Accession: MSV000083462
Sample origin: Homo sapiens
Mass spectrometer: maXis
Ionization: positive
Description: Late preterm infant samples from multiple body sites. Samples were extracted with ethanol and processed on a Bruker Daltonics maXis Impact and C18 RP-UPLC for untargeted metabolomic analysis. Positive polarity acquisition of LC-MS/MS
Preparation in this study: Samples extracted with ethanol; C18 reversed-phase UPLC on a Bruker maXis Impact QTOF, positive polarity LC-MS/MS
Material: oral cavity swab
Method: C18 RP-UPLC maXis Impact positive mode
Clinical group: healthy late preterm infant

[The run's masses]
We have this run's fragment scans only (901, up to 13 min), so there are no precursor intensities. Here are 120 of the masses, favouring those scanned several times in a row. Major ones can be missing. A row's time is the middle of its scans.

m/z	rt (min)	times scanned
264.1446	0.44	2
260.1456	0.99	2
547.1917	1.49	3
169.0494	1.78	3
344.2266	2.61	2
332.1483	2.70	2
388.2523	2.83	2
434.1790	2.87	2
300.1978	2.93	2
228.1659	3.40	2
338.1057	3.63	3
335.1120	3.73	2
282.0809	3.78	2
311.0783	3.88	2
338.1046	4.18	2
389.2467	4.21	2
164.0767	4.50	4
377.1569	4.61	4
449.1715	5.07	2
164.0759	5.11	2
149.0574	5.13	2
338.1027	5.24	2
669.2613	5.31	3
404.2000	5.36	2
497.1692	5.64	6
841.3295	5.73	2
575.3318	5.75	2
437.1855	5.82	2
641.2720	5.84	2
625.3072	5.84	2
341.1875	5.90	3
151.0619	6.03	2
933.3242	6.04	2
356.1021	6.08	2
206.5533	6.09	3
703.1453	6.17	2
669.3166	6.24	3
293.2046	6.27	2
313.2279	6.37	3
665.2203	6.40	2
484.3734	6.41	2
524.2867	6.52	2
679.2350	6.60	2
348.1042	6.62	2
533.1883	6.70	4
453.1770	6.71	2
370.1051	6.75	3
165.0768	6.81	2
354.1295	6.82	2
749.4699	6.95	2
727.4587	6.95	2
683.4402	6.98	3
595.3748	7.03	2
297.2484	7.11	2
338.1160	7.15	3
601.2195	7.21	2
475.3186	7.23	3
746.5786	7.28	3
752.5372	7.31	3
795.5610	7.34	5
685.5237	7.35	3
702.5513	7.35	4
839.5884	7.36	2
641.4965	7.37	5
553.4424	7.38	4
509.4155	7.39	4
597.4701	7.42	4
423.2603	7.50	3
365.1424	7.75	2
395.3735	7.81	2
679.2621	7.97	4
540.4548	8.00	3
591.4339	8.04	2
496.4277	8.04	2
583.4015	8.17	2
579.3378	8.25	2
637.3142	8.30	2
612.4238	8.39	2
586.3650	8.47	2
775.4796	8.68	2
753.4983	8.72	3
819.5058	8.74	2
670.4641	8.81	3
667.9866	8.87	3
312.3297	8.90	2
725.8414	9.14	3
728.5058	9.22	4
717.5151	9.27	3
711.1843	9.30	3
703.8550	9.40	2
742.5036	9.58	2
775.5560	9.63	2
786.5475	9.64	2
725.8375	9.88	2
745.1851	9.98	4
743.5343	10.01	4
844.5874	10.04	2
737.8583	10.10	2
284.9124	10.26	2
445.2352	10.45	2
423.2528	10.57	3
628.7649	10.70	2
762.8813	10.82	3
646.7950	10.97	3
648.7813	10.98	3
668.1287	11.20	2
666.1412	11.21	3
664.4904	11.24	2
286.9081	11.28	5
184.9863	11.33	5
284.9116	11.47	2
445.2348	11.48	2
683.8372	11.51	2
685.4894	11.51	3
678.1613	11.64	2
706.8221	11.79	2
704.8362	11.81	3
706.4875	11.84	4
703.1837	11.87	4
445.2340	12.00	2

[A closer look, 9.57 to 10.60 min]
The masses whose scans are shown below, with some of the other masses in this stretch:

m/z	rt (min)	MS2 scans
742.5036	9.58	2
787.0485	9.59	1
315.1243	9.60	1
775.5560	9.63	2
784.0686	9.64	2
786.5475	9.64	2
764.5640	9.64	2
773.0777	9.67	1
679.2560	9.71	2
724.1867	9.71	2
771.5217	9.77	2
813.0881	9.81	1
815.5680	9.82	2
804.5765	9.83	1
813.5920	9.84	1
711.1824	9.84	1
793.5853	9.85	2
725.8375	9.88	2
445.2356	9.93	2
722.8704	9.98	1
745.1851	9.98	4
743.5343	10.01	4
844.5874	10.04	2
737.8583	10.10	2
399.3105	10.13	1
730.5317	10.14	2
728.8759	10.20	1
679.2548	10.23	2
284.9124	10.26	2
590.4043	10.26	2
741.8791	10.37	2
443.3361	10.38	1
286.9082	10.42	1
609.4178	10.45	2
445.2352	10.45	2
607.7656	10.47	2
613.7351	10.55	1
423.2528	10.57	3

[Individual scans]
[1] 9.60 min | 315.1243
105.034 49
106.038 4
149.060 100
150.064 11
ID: [M+H]+ of C18H18O5; probably Diethylene glycol dibenzoate, O=C(OCCOCCOC(=O)c1ccccc1)c1ccccc1 or a near isomer. Confidence 0.89.
Annotated peaks:
- 105.034: C7H5O+
- 149.060: C9H9O2+ (loss of C9H10O3)
Candidates for C18H18O5 [M+H]+, with the chance of each:
- 45% Diethylene glycol dibenzoate, O=C(OCCOCCOC(=O)c1ccccc1)c1ccccc1
- 55% not listed

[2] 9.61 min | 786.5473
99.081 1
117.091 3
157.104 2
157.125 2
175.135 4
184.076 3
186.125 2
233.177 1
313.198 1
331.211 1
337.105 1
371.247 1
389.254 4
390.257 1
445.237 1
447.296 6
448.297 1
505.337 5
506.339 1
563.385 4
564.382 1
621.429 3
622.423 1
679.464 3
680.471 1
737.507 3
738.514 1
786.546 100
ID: Probably PC O-36:6, C44H78NO7P, as [M+Na]+. This ion alone may not settle the call. Confidence 0.73.
Annotated peaks:
- 99.081: C6H11O+
- 117.091: C6H13O2+
- 184.076: C12H10NO+
- 445.237: C22H38O7P+
- 738.514: C43H74NNaO5P+ (loss of CH4O2)
- 786.546: precursor

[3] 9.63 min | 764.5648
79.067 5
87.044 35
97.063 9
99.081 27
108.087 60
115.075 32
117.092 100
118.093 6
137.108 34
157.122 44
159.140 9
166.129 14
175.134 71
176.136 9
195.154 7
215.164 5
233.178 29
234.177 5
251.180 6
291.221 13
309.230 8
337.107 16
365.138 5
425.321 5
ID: Elutes with scan 2, and the two masses fit one molecule, C44H78NO7P, as [M+Na]+ there and [M+H]+ here. Tentatively the lipid PC O-36:6 (C44H78NO7P, [M+H]+). This scan alone may not settle the call. Confidence 0.66.
Annotated peaks:
- 87.044: C4H7O2+
- 97.063: C6H9O+
- 99.081: C6H11O+
- 115.075: C6H11O2+
- 117.092: C6H13O2+
- 157.122: C9H17O2+
- 215.164: C12H23O3+
- 251.180: C19H23+

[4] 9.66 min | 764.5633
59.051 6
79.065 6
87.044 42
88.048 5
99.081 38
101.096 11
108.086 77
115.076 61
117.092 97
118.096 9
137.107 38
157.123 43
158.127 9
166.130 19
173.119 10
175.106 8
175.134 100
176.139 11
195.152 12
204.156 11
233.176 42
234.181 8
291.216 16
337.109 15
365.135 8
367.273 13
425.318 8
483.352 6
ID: Comes out with scan 2, and together they fit one molecule, C44H78NO7P, as [M+Na]+ there and [M+H]+ here. So this ion is probably C44H79NO7P+.
Annotated peaks:
- 59.051: C3H7O+
- 87.044: C4H7O2+
- 99.081: C6H11O+
- 101.096: C6H13O+
- 115.076: C6H11O2+
- 117.092: C6H13O2+
- 157.123: C9H17O2+
- 175.134: C9H19O3+
- 233.176: C12H25O4+
- 425.318: C25H46O3P+

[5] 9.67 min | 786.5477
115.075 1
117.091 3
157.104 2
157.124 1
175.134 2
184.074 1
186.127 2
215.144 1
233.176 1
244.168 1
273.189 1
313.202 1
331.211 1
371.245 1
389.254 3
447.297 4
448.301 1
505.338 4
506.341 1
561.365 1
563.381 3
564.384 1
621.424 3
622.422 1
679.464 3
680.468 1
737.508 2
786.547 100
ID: Tentatively the lipid PC O-36:6 (C44H78NO7P, [M+Na]+). This ion alone may not settle the call. Confidence 0.66.
Annotated peaks:
- 115.075: C6H11O2+
- 117.091: C6H13O2+
- 175.134: C9H19O3+
- 215.144: C15H19O+
- 786.547: precursor

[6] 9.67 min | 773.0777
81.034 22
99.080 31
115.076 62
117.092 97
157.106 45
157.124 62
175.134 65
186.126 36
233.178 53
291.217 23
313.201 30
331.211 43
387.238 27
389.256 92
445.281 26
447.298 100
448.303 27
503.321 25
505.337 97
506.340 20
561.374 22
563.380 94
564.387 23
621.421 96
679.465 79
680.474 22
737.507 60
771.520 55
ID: Fragments with one fitting formula: 157.124 C9H17O2+.

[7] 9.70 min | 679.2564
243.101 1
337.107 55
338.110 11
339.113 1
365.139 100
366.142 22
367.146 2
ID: Tentative formulas, best first: C33H43O15+, score 0.29; C31H44NaO15+, score 0.08.

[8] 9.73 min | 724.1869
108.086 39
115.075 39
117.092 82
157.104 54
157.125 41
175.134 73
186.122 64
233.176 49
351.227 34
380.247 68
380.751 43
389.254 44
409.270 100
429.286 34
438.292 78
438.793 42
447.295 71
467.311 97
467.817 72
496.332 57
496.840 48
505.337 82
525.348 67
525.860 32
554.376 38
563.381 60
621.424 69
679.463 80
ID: Fragments with one fitting formula: 117.092 C6H13O2+.

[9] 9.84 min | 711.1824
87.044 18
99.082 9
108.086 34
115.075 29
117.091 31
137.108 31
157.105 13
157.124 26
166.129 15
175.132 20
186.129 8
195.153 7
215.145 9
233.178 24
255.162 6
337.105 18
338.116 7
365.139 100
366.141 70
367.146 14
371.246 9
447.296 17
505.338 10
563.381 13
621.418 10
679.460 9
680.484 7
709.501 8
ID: Fragments with one fitting formula: 137.108 C8H13N2+, 99.082 C6H11O+, 87.044 C4H7O2+.

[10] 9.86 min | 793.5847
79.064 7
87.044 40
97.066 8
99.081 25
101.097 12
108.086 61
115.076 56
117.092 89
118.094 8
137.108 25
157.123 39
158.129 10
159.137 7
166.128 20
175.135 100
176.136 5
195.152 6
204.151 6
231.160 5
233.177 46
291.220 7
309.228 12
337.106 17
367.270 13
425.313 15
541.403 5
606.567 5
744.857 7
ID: Fragments with one fitting formula: 137.108 C8H13N2+, 87.044 C4H7O2+.

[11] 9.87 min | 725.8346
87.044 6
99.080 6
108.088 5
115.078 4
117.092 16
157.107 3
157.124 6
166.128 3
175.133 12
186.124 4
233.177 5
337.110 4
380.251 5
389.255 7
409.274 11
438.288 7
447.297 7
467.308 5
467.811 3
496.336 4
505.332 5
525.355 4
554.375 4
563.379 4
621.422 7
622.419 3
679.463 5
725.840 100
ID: Fragments with one fitting formula: 157.124 C9H17O2+, 117.092 C6H13O2+, 87.044 C4H7O2+.

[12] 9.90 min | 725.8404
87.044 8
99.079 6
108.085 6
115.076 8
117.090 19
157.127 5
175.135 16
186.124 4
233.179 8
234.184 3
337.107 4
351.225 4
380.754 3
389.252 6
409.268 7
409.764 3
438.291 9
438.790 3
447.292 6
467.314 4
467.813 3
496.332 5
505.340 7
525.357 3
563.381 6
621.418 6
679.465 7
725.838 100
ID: Fragments with one fitting formula: 87.044 C4H7O2+.

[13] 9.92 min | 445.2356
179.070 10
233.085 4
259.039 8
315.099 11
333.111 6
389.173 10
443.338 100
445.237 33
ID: Tentative composition C20H39NaO7P+. This scan alone may not settle the call. Some main peaks are unassigned, so the spectrum may be mixed.

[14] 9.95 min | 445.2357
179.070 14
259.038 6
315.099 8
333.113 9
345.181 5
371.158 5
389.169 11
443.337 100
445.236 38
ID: Tentative composition C20H39NaO7P+. Some main peaks are unassigned, so the spectrum may be mixed.

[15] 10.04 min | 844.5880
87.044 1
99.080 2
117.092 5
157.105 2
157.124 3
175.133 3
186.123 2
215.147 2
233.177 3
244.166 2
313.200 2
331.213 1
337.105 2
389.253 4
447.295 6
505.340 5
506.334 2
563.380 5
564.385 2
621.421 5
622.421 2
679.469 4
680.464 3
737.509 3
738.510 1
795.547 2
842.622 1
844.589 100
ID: Fragments with one fitting formula: 157.124 C9H17O2+, 87.044 C4H7O2+.

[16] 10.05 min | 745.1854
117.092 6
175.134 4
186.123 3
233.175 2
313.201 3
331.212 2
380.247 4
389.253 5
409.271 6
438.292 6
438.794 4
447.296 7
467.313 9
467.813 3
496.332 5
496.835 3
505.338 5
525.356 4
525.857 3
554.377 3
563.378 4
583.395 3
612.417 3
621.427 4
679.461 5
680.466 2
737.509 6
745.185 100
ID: Unknown.

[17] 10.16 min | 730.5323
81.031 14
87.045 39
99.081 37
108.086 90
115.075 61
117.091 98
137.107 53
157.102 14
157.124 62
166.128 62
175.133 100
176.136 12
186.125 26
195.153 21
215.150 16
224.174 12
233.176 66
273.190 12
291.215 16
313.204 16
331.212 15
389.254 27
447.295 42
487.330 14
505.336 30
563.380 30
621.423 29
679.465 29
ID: Fragments with one fitting formula: 157.124 C9H17O2+, 137.107 C8H13N2+, 87.045 C4H7O2+.

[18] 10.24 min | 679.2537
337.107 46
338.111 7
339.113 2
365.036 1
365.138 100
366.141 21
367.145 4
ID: Tentative formulas, best first: C40H39O10+, score 0.16.

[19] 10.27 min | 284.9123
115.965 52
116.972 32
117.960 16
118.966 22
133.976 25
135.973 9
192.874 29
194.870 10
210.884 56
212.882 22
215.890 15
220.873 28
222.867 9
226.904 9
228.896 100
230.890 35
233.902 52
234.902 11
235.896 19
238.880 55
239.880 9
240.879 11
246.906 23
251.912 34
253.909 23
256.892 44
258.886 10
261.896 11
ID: Reads as inorganic or metal-containing ion. Confidence 0.80.

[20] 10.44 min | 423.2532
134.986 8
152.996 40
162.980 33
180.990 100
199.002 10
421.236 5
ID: C20H40O7P+; most likely C20H39O7P as [M+H]+. No structure assigned. This scan alone may not settle the call. Confidence 0.83.
Annotated peaks:
- 162.980: C4H4O5P+
- 180.990: C4H6O6P+
Candidates for C20H39O7P [M+H]+, with the chance of each:
- 30% dibutyl 2-dibutoxyphosphorylbutanedioate, CCCCOC(=O)CC(C(=O)OCCCC)P(=O)(OCCCC)OCCCC
- 11% (1,4-dioctoxy-1,4-dioxobutan-2-yl)phosphonic acid, CCCCCCCCOC(=O)CC(C(=O)OCCCCCCCC)P(=O)(O)O
- 59% not listed

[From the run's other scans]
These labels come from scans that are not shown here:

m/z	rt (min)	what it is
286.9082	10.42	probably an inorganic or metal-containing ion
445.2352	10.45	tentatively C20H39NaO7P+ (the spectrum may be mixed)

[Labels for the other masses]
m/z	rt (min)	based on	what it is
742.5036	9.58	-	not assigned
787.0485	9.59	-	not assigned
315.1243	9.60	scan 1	likely Diethylene glycol dibenzoate or an isomer, C18H18O5 [M+H]+, usually a lab contaminant
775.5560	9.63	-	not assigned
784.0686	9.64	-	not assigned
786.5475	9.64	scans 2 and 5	likely PC O-36:6, C44H78NO7P [M+Na]+
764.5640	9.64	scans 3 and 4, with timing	probably [M+H]+ of the molecule that gives 786.5475 (likely PC O-36:6)
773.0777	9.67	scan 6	not assigned
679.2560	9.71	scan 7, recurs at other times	not assigned (perhaps background, or a peak's tail)
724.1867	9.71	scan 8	not assigned
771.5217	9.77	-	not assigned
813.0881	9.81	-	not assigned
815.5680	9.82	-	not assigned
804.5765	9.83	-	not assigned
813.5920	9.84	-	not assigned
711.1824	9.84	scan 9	not assigned
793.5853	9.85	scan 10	not assigned
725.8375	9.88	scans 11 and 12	not assigned
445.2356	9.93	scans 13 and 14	tentatively C20H39NaO7P+ (the spectrum may be mixed)
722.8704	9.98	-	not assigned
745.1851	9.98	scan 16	not assigned
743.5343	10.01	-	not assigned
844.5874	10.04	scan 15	not assigned
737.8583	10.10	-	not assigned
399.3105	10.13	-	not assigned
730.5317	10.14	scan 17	not assigned
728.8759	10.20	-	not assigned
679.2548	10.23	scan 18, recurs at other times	not assigned (perhaps background, or a peak's tail)
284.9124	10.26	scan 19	probably an inorganic or metal-containing ion
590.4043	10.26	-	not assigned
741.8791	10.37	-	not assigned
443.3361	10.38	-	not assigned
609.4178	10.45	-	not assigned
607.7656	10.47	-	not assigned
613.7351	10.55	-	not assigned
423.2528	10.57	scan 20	probably C20H39O7P [M+H]+

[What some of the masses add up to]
- At 9.64 min, 2 masses probably come from one molecule, likely PC O-36:6 (C44H78NO7P): 786.5475 [M+Na]+ and 764.5640 [M+H]+.